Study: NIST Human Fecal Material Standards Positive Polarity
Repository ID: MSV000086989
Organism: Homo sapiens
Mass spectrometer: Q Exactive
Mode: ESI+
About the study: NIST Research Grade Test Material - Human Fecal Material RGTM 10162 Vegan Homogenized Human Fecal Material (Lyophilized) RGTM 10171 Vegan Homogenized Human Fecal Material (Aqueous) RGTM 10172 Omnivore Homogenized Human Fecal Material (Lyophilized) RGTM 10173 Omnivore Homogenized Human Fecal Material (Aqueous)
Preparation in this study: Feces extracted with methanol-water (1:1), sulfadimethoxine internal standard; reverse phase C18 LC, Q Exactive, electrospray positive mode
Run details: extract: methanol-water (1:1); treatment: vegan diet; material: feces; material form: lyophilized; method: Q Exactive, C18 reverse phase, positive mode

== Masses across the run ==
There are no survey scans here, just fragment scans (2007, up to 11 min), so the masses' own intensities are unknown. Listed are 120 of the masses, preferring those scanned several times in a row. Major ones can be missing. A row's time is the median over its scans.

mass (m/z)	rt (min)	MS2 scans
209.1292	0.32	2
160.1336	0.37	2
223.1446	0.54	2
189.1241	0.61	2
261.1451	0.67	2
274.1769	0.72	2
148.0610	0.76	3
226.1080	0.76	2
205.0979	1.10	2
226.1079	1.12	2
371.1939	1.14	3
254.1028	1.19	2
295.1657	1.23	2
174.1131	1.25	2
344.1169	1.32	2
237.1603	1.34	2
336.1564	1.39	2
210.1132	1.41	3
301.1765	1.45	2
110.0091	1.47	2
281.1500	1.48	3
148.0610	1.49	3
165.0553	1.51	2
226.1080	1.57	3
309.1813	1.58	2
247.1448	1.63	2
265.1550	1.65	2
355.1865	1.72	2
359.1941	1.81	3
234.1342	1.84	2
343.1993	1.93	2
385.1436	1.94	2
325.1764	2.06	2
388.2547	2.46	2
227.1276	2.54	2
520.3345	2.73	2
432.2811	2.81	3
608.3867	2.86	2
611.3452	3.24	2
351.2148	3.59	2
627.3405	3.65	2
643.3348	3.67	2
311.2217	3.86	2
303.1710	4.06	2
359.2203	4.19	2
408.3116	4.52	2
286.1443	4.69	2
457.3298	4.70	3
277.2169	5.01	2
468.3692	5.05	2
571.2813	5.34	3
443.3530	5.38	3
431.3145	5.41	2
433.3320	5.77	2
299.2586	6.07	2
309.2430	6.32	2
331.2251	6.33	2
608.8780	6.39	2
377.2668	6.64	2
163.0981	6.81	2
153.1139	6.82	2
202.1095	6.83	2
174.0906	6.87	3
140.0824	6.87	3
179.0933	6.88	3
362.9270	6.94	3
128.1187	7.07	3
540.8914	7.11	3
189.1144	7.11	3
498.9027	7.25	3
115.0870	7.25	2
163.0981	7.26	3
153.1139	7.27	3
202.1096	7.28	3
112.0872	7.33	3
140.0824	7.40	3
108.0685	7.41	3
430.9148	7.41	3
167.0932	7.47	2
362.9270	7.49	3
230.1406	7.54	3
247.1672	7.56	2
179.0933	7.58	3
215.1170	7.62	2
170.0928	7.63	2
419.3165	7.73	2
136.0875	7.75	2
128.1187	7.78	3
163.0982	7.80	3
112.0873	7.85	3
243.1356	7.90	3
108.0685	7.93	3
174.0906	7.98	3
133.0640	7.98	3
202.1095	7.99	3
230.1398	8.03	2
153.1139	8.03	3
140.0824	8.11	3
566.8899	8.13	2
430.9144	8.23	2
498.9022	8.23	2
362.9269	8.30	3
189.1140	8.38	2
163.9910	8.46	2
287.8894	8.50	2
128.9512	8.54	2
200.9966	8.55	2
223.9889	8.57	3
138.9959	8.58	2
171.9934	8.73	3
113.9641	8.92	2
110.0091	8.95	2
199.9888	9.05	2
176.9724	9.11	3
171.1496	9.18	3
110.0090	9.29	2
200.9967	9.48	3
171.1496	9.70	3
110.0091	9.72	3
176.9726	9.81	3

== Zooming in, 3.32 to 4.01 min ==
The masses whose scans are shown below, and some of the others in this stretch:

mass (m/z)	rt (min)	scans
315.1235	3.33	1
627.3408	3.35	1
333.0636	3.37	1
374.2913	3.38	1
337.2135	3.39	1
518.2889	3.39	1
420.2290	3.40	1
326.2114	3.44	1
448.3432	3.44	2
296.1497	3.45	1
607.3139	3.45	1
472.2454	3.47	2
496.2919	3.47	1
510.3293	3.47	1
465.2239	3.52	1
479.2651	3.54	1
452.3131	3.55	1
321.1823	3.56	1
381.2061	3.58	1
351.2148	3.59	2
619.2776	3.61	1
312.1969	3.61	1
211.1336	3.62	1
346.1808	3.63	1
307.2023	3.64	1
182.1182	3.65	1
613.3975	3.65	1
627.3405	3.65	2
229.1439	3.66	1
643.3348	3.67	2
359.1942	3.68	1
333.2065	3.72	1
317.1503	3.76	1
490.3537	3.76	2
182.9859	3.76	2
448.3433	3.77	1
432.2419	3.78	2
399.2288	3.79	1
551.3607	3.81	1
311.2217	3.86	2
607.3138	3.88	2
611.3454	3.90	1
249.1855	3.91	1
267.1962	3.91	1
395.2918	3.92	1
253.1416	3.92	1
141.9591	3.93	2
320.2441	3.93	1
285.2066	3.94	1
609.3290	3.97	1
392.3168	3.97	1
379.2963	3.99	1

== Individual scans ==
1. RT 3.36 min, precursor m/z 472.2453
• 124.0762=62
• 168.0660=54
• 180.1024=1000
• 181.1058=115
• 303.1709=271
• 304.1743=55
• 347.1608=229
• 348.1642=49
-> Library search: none. Formula candidates: C25H34N3O6+ 0.50. If right, neutral C25H33N3O6, [M+H]+. Under C25H34N3O6+: fragments: 347.1608 C18H23N2O5+, 303.1709 C17H23N2O3+, 180.1024 C10H14NO2+, 168.0660 C8H10NO3+, 124.0762 C7H10NO+.

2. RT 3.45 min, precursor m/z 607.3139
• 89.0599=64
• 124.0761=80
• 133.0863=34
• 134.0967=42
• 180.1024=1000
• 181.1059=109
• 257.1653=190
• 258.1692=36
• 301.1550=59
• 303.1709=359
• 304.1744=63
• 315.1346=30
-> Tentative composition C33H43N4O7+. Confidence 0.89. Likely class: Tetrapyrroles and derivatives.
Peak formulas, by exact mass: 303.1709: C17H23N2O3+ | 301.1550: C17H21N2O3+ | 257.1653: C16H21N2O+ | 180.1024: C10H14NO2+ | 134.0967: C9H12N+ | 124.0761: C7H10NO+

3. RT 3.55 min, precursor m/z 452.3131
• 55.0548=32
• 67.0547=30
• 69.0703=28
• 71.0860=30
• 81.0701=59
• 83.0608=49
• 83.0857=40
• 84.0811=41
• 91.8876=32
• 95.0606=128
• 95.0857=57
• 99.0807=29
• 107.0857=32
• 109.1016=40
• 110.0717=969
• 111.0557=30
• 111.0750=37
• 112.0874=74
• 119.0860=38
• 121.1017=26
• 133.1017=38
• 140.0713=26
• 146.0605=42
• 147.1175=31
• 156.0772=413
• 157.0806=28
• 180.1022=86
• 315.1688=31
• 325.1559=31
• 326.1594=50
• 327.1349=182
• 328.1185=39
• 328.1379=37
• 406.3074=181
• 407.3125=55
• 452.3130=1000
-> C24H42N3O5+; most likely C24H41N3O5 as [M+H]+. No structure assigned. Confidence 0.89. Likely class: Carboxylic acids and derivatives.
Peak formulas, by exact mass: 452.3130: C24H42N3O5+ precursor | 406.3074: C23H40N3O3+ (loss of CH2O2) | 180.1022: C10H14NO2+ | 156.0772: C6H10N3O2+ | 146.0605: C9H8NO+ | 112.0874: C5H10N3+ | 110.0717: C5H8N3+ | 109.1016: C8H13+ | 95.0857: C7H11+ | 95.0606: C5H7N2+ | 84.0811: C5H10N+ | 83.0857: C6H11+ | 83.0608: C4H7N2+ | 81.0701: C6H9+
Ranked candidates for C24H41N3O5 [M+H]+: O=C(O)CCCCCCCCCCCCCCCCC(=O)NC(Cc1cnc[nH]1)C(=O)O (in silico) 12% | O=C(CCCCCCCC1OC1CCCCCCCCO)NC(Cc1cnc[nH]1)C(=O)O (in silico) 4% | none of these 84%

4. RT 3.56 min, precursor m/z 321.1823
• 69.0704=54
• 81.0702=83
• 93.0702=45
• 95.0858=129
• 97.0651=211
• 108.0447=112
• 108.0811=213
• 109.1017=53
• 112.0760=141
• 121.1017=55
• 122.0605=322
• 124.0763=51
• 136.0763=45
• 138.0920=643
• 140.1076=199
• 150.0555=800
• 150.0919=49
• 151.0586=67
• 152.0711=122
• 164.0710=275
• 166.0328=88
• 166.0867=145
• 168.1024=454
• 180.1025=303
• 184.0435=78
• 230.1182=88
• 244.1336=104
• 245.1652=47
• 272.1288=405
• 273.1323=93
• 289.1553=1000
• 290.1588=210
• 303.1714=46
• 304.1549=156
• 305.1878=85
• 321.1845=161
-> Tentative composition C17H25N2O4+. This ion alone may not settle the call. Confidence 0.64.
Peak formulas, by exact mass: 321.1845: C17H25N2O4+ precursor | 304.1549: C17H22NO4+ (loss of NH3) | 303.1714: C17H23N2O3+ (loss of H2O) | 289.1553: C16H21N2O3+ (loss of CH4O) | 272.1288: C16H18NO3+ | 245.1652: C15H21N2O+ (loss of C2H4O3) | 244.1336: C15H18NO2+ (loss of C2H7NO2) | 230.1182: C14H16NO2+ (loss of C3H9NO2) | 180.1025: C10H14NO2+ (loss of C7H11NO2) | 168.1024: C9H14NO2+ (loss of C8H11NO2) | 166.0867: C9H12NO2+ (loss of C8H13NO2) | 164.0710: C9H10NO2+ (loss of C8H15NO2) | 152.0711: C8H10NO2+ (loss of C9H15NO2) | 150.0919: C9H12NO+ (loss of C8H13NO3) | 150.0555: C8H8NO2+ (loss of C9H17NO2) | 140.1076: C8H14NO+ (loss of C9H11NO3) | 138.0920: C8H12NO+ (loss of C9H13NO3) | 136.0763: C8H10NO+ (loss of C9H15NO3) | 124.0763: C7H10NO+ (loss of C10H15NO3) | 122.0605: C7H8NO+ (loss of C10H17NO3) | 121.1017: C9H13+ | 112.0760: C6H10NO+ | 109.1017: C8H13+ | 108.0811: C7H10N+ | 108.0447: C6H6NO+ | 97.0651: C6H9O+ | 95.0858: C7H11+ | 93.0702: C7H9+ | 81.0702: C6H9+ | 69.0704: C5H9+

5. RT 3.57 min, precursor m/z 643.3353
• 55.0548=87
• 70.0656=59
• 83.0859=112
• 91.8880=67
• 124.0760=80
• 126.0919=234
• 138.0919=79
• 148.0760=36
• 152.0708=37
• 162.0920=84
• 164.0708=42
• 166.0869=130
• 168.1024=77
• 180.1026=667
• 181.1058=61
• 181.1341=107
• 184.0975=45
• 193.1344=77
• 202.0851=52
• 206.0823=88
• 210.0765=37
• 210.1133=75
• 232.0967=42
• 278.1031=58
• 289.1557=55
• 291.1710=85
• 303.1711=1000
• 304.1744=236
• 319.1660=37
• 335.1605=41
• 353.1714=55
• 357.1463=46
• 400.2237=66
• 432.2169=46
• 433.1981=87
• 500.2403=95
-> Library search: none. Formula candidates: C33H47N4O9+ 0.12. Small ions: 168.1024 C9H14NO2+, 166.0869 C9H12NO2+, 138.0919 C8H12NO+, 126.0919 C7H12NO+, 124.0760 C7H10NO+, 83.0859 C6H11+, 70.0656 C4H8N+, 55.0548 C4H7+.

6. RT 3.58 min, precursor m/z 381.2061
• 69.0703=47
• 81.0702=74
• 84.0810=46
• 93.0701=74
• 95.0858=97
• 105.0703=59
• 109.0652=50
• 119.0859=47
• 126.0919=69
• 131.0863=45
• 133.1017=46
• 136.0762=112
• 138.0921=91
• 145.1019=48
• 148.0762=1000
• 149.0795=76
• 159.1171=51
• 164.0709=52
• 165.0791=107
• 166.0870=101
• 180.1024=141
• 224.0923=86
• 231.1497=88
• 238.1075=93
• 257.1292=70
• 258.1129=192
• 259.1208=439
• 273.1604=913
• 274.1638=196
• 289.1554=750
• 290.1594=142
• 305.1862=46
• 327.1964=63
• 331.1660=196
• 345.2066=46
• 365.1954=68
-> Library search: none. Formula candidates: C19H30ClN4O2+ 0.08. Small ions: 166.0870 C9H12NO2+, 159.1171 C12H15+, 138.0921 C8H12NO+, 136.0762 C8H10NO+, 126.0919 C7H12NO+, 109.0652 C7H9O+, 105.0703 C8H9+, 95.0858 C7H11+, 93.0701 C7H9+, 81.0702 C6H9+.

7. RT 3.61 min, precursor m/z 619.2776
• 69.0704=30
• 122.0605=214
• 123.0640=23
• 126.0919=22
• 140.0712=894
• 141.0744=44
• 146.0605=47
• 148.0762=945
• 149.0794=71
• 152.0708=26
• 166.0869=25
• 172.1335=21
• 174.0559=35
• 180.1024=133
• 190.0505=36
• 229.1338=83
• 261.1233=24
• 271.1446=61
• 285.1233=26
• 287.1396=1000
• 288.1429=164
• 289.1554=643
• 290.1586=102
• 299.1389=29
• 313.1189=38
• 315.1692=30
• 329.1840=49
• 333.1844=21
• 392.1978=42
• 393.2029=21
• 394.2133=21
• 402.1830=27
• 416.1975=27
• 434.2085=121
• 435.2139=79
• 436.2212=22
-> C33H39N4O8+; most likely C33H38N4O8 as [M+H]+. No structure assigned. Confidence 0.91. Likely class: Tetrapyrroles and derivatives.
Peak formulas, by exact mass: 435.2139: C22H31N2O7+ (loss of C11H8N2O) | 434.2085: C25H28N3O4+ (loss of C8H11NO4) | 392.1978: C23H26N3O3+ | 289.1554: C16H21N2O3+ | 287.1396: C16H19N2O3+ | 271.1446: C16H19N2O2+ | 229.1338: C14H17N2O+ | 180.1024: C10H14NO2+ | 148.0762: C9H10NO+ | 146.0605: C9H8NO+ | 140.0712: C7H10NO2+ | 122.0605: C7H8NO+
Ranked candidates for C33H38N4O8 [M+H]+: C=CC1=C(C)C(Cc2[nH]c(C3c4[nH]c(CC5NC(=O)C(C)=C5CCO)c(C)c4C(=O)C3C(=O)O)c(CCC(=O)O)c2C)NC1=O (in silico) 19% | none of these 81%

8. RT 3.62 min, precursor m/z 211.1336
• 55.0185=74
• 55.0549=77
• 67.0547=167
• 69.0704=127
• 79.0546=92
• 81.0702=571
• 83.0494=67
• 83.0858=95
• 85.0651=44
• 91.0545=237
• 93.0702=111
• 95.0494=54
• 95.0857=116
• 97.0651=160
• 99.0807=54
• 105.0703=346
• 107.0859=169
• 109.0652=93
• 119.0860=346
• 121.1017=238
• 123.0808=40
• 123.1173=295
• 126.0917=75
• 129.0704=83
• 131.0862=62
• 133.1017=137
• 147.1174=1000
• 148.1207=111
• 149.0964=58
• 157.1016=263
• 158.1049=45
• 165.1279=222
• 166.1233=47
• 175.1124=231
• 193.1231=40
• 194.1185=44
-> Composition C12H19O3+; not identified further. Confidence 1.00.
Peak formulas, by exact mass: 175.1124: C12H15O+ (loss of 2 H2O) | 165.1279: C11H17O+ (loss of CH2O2) | 157.1016: C12H13+ (loss of 3 H2O) | 149.0964: C10H13O+ (loss of C2H6O2) | 147.1174: C11H15+ (loss of CH2O2 + H2O) | 133.1017: C10H13+ (loss of C2H6O3) | 131.0862: C10H11+ | 129.0704: C10H9+ | 123.1173: C9H15+ (loss of C3H4O3) | 123.0808: C8H11O+ (loss of C4H8O2) | 121.1017: C9H13+ (loss of C3H6O3) | 119.0860: C9H11+ (loss of C3H8O3) | 109.0652: C7H9O+ (loss of C5H10O2) | 107.0859: C8H11+ (loss of C4H8O3) | 105.0703: C8H9+ (loss of C4H10O3) | 99.0807: C6H11O+ (loss of C6H8O2) | 97.0651: C6H9O+ (loss of C6H10O2) | 95.0857: C7H11+ (loss of C5H8O3) | 95.0494: C6H7O+ (loss of C6H12O2) | 93.0702: C7H9+ (loss of C5H10O3) | 91.0545: C7H7+ (loss of C5H12O3) | 85.0651: C5H9O+ (loss of C7H10O2) | 83.0858: C6H11+ (loss of C6H8O3) | 83.0494: C5H7O+ (loss of C7H12O2) | 81.0702: C6H9+ (loss of C6H10O3) | 79.0546: C6H7+ (loss of C6H12O3) | 69.0704: C5H9+ (loss of C7H10O3) | 67.0547: C5H7+ (loss of C7H12O3) | 55.0549: C4H7+ (loss of C8H12O3) | 55.0185: C3H3O+ (loss of C9H16O2)

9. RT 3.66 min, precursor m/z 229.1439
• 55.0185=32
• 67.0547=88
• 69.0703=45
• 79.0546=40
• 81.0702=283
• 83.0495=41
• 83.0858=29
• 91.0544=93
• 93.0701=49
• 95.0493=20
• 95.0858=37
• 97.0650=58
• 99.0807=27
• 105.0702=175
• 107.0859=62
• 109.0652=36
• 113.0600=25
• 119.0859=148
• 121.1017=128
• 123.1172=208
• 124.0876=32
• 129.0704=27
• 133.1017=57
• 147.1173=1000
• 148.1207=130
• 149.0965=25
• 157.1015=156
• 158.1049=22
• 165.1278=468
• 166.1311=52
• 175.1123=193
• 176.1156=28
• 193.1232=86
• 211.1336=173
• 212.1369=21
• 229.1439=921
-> Likely the lipid FA 12:2;O2 (C12H20O4, [M+H]+). Confidence 0.75.
Peak formulas, by exact mass: 229.1439: C12H21O4+ precursor | 211.1336: C12H19O3+ (loss of H2O) | 193.1232: C12H17O2+ (loss of 2 H2O) | 175.1123: C12H15O+ (loss of 3 H2O) | 165.1278: C11H17O+ (loss of CH2O2 + H2O) | 157.1015: C12H13+ | 147.1173: C11H15+ | 133.1017: C10H13+ | 123.1172: C9H15+ (loss of C3H6O4) | 121.1017: C9H13+ (loss of C3H8O4) | 119.0859: C9H11+ | 107.0859: C8H11+ (loss of C4H10O4) | 105.0702: C8H9+ | 97.0650: C6H9O+ (loss of C6H12O3) | 93.0701: C7H9+ (loss of C5H12O4) | 91.0544: C7H7+ | 83.0495: C5H7O+ (loss of C7H14O3) | 81.0702: C6H9+ (loss of C6H12O4) | 69.0703: C5H9+ (loss of C7H12O4) | 67.0547: C5H7+ (loss of C7H14O4)

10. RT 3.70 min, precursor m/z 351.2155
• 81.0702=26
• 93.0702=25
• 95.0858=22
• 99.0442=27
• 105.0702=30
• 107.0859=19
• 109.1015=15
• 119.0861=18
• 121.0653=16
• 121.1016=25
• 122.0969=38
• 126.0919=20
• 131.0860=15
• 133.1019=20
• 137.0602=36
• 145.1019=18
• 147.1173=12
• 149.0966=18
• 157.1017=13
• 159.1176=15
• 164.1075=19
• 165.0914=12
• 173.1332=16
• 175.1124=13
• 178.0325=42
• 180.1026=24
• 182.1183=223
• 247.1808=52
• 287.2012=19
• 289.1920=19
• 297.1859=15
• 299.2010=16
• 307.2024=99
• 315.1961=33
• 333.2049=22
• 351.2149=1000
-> Tentative composition C18H32NaO5+. This ion alone may not settle the call.

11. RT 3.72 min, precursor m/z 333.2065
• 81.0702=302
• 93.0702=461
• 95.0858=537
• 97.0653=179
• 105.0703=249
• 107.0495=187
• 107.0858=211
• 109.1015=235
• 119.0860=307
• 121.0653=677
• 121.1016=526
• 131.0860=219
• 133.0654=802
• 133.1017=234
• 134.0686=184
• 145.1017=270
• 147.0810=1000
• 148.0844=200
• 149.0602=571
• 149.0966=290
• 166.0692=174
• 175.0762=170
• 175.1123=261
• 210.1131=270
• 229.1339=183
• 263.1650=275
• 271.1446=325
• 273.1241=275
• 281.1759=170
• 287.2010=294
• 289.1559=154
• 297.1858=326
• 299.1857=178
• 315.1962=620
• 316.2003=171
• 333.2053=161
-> Composition C20H29O4+; not identified further. Confidence 1.00.
Peak formulas, by exact mass: 333.2053: C20H29O4+ precursor | 315.1962: C20H27O3+ (loss of H2O) | 297.1858: C20H25O2+ (loss of 2 H2O) | 287.2010: C19H27O2+ (loss of CH2O2) | 281.1759: C16H25O4+ (loss of C4H4) | 263.1650: C16H23O3+ (loss of C4H6O) | 175.1123: C12H15O+ (loss of C8H14O3) | 175.0762: C11H11O2+ (loss of C9H18O2) | 149.0966: C10H13O+ (loss of C10H16O3) | 149.0602: C9H9O2+ (loss of C11H20O2) | 147.0810: C10H11O+ (loss of C10H18O3) | 145.1017: C11H13+ (loss of C9H16O4) | 133.1017: C10H13+ | 133.0654: C9H9O+ | 131.0860: C10H11+ | 121.1016: C9H13+ | 121.0653: C8H9O+ | 119.0860: C9H11+ | 109.1015: C8H13+ | 107.0858: C8H11+ | 107.0495: C7H7O+ | 105.0703: C8H9+ | 97.0653: C6H9O+ | 95.0858: C7H11+ | 93.0702: C7H9+ | 81.0702: C6H9+

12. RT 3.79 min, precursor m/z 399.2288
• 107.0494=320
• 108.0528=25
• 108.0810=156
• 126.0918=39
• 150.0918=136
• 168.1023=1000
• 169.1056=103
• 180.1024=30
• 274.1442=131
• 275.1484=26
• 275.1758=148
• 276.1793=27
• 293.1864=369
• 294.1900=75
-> C23H31N2O4+; most likely C23H30N2O4 as [M+H]+. No structure assigned. Confidence 0.85.
Peak formulas, by exact mass: 293.1864: C16H25N2O3+ (loss of C7H6O) | 275.1758: C16H23N2O2+ (loss of C7H8O2) | 274.1442: C16H20NO3+ (loss of C7H11NO) | 168.1023: C9H14NO2+ | 150.0918: C9H12NO+ | 108.0810: C7H10N+ | 107.0494: C7H7O+

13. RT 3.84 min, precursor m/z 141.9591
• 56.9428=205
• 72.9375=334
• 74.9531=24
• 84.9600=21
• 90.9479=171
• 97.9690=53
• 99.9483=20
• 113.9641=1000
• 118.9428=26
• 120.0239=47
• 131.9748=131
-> Likely inorganic or metal-containing ion. Confidence 0.80.

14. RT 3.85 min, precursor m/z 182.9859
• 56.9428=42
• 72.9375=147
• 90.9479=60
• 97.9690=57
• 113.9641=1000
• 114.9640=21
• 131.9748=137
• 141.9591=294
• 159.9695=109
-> Likely inorganic or metal-containing ion. Confidence 0.80.

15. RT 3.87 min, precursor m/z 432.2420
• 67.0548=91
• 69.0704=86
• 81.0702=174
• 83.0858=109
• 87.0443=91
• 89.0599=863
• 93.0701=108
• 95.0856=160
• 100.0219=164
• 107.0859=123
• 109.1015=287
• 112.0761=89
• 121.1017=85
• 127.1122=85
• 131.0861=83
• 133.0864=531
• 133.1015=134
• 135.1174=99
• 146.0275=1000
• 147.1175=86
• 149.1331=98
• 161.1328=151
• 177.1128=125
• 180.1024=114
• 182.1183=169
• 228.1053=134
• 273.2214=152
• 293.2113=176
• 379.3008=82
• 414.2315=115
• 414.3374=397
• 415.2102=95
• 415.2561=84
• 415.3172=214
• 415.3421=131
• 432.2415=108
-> C21H38NO6S+; most likely C21H37NO6S as [M+H]+. No structure assigned. This scan alone may not settle the call. Confidence 0.86.
Peak formulas, by exact mass: 432.2415: C21H38NO6S+ precursor | 414.2315: C21H36NO5S+ (loss of H2O) | 293.2113: C18H29O3+ (loss of C3H9NO3S) | 273.2214: C19H29O+ | 228.1053: C11H18NO2S+ | 182.1183: C10H16NO2+ | 180.1024: C10H14NO2+ | 161.1328: C12H17+ | 149.1331: C11H17+ | 147.1175: C11H15+ | 146.0275: C5H8NO2S+ | 135.1174: C10H15+ | 133.1015: C10H13+ | 131.0861: C10H11+ | 127.1122: C8H15O+ | 121.1017: C9H13+ | 112.0761: C6H10NO+ | 109.1015: C8H13+ | 107.0859: C8H11+ | 100.0219: C4H6NS+ | 95.0856: C7H11+ | 93.0701: C7H9+ | 87.0443: C4H7O2+ | 83.0858: C6H11+ | 81.0702: C6H9+ | 69.0704: C5H9+ | 67.0548: C5H7+

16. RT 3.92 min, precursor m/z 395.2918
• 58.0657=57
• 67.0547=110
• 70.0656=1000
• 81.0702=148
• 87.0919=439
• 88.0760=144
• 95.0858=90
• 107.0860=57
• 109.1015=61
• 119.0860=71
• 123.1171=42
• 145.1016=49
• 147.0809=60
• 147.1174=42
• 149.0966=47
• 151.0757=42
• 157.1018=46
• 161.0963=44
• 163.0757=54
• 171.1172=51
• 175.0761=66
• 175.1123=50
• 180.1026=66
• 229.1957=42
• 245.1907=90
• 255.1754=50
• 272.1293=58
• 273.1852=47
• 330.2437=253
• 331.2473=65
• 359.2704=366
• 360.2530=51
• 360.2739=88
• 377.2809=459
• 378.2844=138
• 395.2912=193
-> C22H39N2O4+; most likely C22H38N2O4 as [M+H]+. No structure assigned. Confidence 0.83.
Peak formulas, by exact mass: 395.2912: C22H39N2O4+ precursor | 377.2809: C22H37N2O3+ (loss of H2O) | 359.2704: C22H35N2O2+ (loss of 2 H2O) | 330.2437: C21H32NO2+ | 245.1907: C17H25O+ (loss of C5H14N2O3) | 229.1957: C17H25+ (loss of C5H14N2O4) | 180.1026: C10H14NO2+ | 175.1123: C12H15O+ | 175.0761: C11H11O2+ | 171.1172: C13H15+ | 163.0757: C10H11O2+ | 161.0963: C11H13O+ | 157.1018: C12H13+ | 151.0757: C9H11O2+ | 149.0966: C10H13O+ | 147.1174: C11H15+ | 147.0809: C10H11O+ | 145.1016: C11H13+ | 123.1171: C9H15+ | 119.0860: C9H11+ | 109.1015: C8H13+ | 107.0860: C8H11+ | 95.0858: C7H11+ | 88.0760: C4H10NO+ | 87.0919: C4H11N2+ | 81.0702: C6H9+ | 70.0656: C4H8N+ | 67.0547: C5H7+ | 58.0657: C3H8N+

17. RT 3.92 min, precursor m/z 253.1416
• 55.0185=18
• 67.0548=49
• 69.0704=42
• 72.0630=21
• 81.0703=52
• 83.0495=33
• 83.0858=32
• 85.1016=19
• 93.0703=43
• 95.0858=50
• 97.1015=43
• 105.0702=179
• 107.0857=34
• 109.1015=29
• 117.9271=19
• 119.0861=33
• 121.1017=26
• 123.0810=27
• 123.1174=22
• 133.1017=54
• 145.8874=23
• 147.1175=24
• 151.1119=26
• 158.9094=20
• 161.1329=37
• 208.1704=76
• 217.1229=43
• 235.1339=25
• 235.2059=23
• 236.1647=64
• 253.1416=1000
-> Composition C12H22NaO4+; not identified further. This ion alone may not settle the call. Confidence 0.97.
Peak formulas, by exact mass: 253.1416: C12H22NaO4+ precursor | 161.1329: C12H17+ | 151.1119: C10H15O+ | 147.1175: C11H15+ | 133.1017: C10H13+ | 123.1174: C9H15+ (loss of C3H7NaO4) | 123.0810: C8H11O+ | 121.1017: C9H13+ | 119.0861: C9H11+ | 109.1015: C8H13+ (loss of C4H9NaO4) | 107.0857: C8H11+ | 105.0702: C8H9+ | 97.1015: C7H13+ (loss of C5H9NaO4) | 95.0858: C7H11+ (loss of C5H11NaO4) | 93.0703: C7H9+ | 85.1016: C6H13+ (loss of C6H9NaO4) | 83.0858: C6H11+ (loss of C6H11NaO4) | 83.0495: C5H7O+ (loss of C7H15NaO3) | 81.0703: C6H9+ (loss of C6H13NaO4) | 69.0704: C5H9+ (loss of C7H13NaO4) | 67.0548: C5H7+ (loss of C7H15NaO4) | 55.0185: C3H3O+ (loss of C9H19NaO3)

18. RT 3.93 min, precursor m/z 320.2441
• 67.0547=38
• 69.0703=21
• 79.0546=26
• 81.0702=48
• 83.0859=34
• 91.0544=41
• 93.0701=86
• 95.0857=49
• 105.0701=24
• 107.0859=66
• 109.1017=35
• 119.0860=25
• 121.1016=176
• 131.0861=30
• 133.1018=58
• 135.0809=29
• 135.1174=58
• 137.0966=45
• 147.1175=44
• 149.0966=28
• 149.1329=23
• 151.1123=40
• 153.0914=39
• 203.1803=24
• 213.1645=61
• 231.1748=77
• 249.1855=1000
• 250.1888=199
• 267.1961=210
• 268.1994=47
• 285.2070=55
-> C16H34NO5+; most likely C16H30O5 as [M+NH4]+. No structure assigned. Confidence 0.99.
Peak formulas, by exact mass: 285.2070: C16H29O4+ (loss of H2O + NH3) | 267.1961: C16H27O3+ (loss of 2 H2O + NH3) | 249.1855: C16H25O2+ | 231.1748: C16H23O+ | 151.1123: C10H15O+ | 147.1175: C11H15+ | 137.0966: C9H13O+ | 135.1174: C10H15+ | 133.1018: C10H13+ | 121.1016: C9H13+ | 107.0859: C8H11+ | 95.0857: C7H11+ | 93.0701: C7H9+ | 91.0544: C7H7+ | 81.0702: C6H9+

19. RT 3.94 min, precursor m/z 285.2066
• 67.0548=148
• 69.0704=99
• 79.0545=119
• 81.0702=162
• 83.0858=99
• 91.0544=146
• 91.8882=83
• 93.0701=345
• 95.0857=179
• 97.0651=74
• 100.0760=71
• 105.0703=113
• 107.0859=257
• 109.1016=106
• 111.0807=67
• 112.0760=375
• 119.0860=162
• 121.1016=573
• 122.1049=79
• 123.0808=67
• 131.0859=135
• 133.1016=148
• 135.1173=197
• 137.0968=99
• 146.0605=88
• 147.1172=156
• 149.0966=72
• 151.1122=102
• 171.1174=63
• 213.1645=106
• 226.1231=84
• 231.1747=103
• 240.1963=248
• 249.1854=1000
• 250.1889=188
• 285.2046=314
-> Elutes with scan 18, and together they fit one molecule, C16H30O5, as [M+NH4]+ there and [M+H-H2O]+ here. That would make the ion C16H29O4+.
Peak formulas, by exact mass: 285.2046: C16H29O4+ precursor | 249.1854: C16H25O2+ (loss of 2 H2O) | 231.1747: C16H23O+ (loss of 3 H2O) | 213.1645: C16H21+ | 171.1174: C13H15+ | 151.1122: C10H15O+ (loss of C6H14O3) | 149.0966: C10H13O+ | 147.1172: C11H15+ | 137.0968: C9H13O+ (loss of C7H16O3) | 135.1173: C10H15+ (loss of C6H14O4) | 133.1016: C10H13+ | 131.0859: C10H11+ | 123.0808: C8H11O+ (loss of C8H18O3) | 121.1016: C9H13+ (loss of C7H16O4) | 119.0860: C9H11+ | 111.0807: C7H11O+ (loss of C9H18O3) | 109.1016: C8H13+ (loss of C8H16O4) | 107.0859: C8H11+ (loss of C8H18O4) | 105.0703: C8H9+ | 97.0651: C6H9O+ (loss of C10H20O3) | 95.0857: C7H11+ (loss of C9H18O4) | 93.0701: C7H9+ (loss of C9H20O4) | 91.0544: C7H7+ | 83.0858: C6H11+ | 81.0702: C6H9+ | 79.0545: C6H7+ | 69.0704: C5H9+ | 67.0548: C5H7+

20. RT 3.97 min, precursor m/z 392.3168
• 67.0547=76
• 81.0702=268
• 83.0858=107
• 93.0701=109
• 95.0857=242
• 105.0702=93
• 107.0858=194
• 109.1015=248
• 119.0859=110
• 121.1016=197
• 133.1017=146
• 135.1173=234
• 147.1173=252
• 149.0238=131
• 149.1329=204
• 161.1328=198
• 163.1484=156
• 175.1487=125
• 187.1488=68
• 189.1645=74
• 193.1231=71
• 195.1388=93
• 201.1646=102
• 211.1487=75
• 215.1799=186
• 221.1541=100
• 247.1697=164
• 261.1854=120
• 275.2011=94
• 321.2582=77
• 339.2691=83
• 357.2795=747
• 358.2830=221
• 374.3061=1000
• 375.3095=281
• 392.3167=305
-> Composition C24H42NO3+; not identified further. Confidence 1.00. Likely class: Steroids and steroid derivatives.
Peak formulas, by exact mass: 392.3167: C24H42NO3+ precursor | 374.3061: C24H40NO2+ (loss of H2O) | 357.2795: C24H37O2+ (loss of H2O + NH3) | 339.2691: C24H35O+ (loss of 2 H2O + NH3) | 321.2582: C24H33+ | 275.2011: C18H27O2+ (loss of C6H15NO) | 261.1854: C17H25O2+ (loss of C7H17NO) | 247.1697: C16H23O2+ (loss of C8H19NO) | 221.1541: C14H21O2+ (loss of C10H21NO) | 215.1799: C16H23+ (loss of C8H19NO3) | 211.1487: C16H19+ | 201.1646: C15H21+ (loss of C9H21NO3) | 195.1388: C12H19O2+ (loss of C12H23NO) | 193.1231: C12H17O2+ (loss of C12H25NO) | 189.1645: C14H21+ | 187.1488: C14H19+ | 175.1487: C13H19+ | 163.1484: C12H19+ | 161.1328: C12H17+ | 149.1329: C11H17+ | 149.0238: C8H5O3+ | 147.1173: C11H15+ | 135.1173: C10H15+ | 133.1017: C10H13+ | 121.1016: C9H13+ | 119.0859: C9H11+ | 109.1015: C8H13+ | 107.0858: C8H11+ | 105.0702: C8H9+ | 95.0857: C7H11+ | 93.0701: C7H9+ | 83.0858: C6H11+ | 81.0702: C6H9+ | 67.0547: C5H7+

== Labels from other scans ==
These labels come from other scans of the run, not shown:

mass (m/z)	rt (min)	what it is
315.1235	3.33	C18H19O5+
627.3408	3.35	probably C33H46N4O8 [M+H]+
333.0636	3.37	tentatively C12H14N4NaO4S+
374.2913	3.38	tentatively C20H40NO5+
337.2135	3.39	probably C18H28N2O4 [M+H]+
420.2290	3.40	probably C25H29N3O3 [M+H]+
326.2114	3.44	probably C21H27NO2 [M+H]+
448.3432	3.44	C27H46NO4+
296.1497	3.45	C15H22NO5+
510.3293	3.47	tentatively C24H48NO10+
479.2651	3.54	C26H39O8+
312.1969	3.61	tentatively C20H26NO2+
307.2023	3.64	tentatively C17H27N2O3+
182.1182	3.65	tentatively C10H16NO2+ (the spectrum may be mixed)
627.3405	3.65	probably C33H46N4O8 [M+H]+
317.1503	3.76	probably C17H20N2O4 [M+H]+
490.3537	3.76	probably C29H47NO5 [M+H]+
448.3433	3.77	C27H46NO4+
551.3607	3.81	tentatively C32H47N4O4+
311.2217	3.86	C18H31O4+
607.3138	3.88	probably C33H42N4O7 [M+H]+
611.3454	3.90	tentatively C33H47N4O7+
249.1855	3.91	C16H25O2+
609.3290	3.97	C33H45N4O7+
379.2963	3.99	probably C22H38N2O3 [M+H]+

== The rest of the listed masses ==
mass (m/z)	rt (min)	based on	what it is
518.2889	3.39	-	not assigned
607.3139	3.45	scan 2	tentatively C33H43N4O7+
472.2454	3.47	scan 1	not assigned
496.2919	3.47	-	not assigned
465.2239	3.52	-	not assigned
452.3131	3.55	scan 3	probably C24H41N3O5 [M+H]+
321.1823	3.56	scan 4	tentatively C17H25N2O4+
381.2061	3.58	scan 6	not assigned
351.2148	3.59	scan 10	tentatively C18H32NaO5+
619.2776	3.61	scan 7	probably C33H38N4O8 [M+H]+
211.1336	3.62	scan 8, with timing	probably [M+H-H2O]+ of the molecule that gives 229.1439 (likely FA 12:2;O2)
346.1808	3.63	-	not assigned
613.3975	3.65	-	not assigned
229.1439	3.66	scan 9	likely FA 12:2;O2, C12H20O4 [M+H]+
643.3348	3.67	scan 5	not assigned
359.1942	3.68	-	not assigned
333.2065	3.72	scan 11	C20H29O4+
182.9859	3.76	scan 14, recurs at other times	probably an inorganic or metal-containing ion (perhaps background, or a peak's tail)
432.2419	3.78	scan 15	probably C21H37NO6S [M+H]+
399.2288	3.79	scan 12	probably C23H30N2O4 [M+H]+
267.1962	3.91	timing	probably [M+H-2H2O]+ of the molecule that gives 320.2441 (C16H30O5)
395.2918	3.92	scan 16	probably C22H38N2O4 [M+H]+
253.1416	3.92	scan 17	probably C12H22NaO4+
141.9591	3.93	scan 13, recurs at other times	probably an inorganic or metal-containing ion (perhaps background, or a peak's tail)
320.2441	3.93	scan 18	probably C16H30O5 [M+NH4]+
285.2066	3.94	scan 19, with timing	probably [M+H-H2O]+ of the molecule that gives 320.2441 (C16H30O5)
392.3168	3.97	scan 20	C24H42NO3+

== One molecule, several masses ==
- At 3.66 min, 2 masses probably come from one molecule, likely FA 12:2;O2 (C12H20O4): 229.1439 [M+H]+ and 211.1336 [M+H-H2O]+.
- At 3.93 min, 3 masses probably come from one molecule, C16H30O5: 320.2441 [M+NH4]+, 285.2066 [M+H-H2O]+ and 267.1962 [M+H-2H2O]+.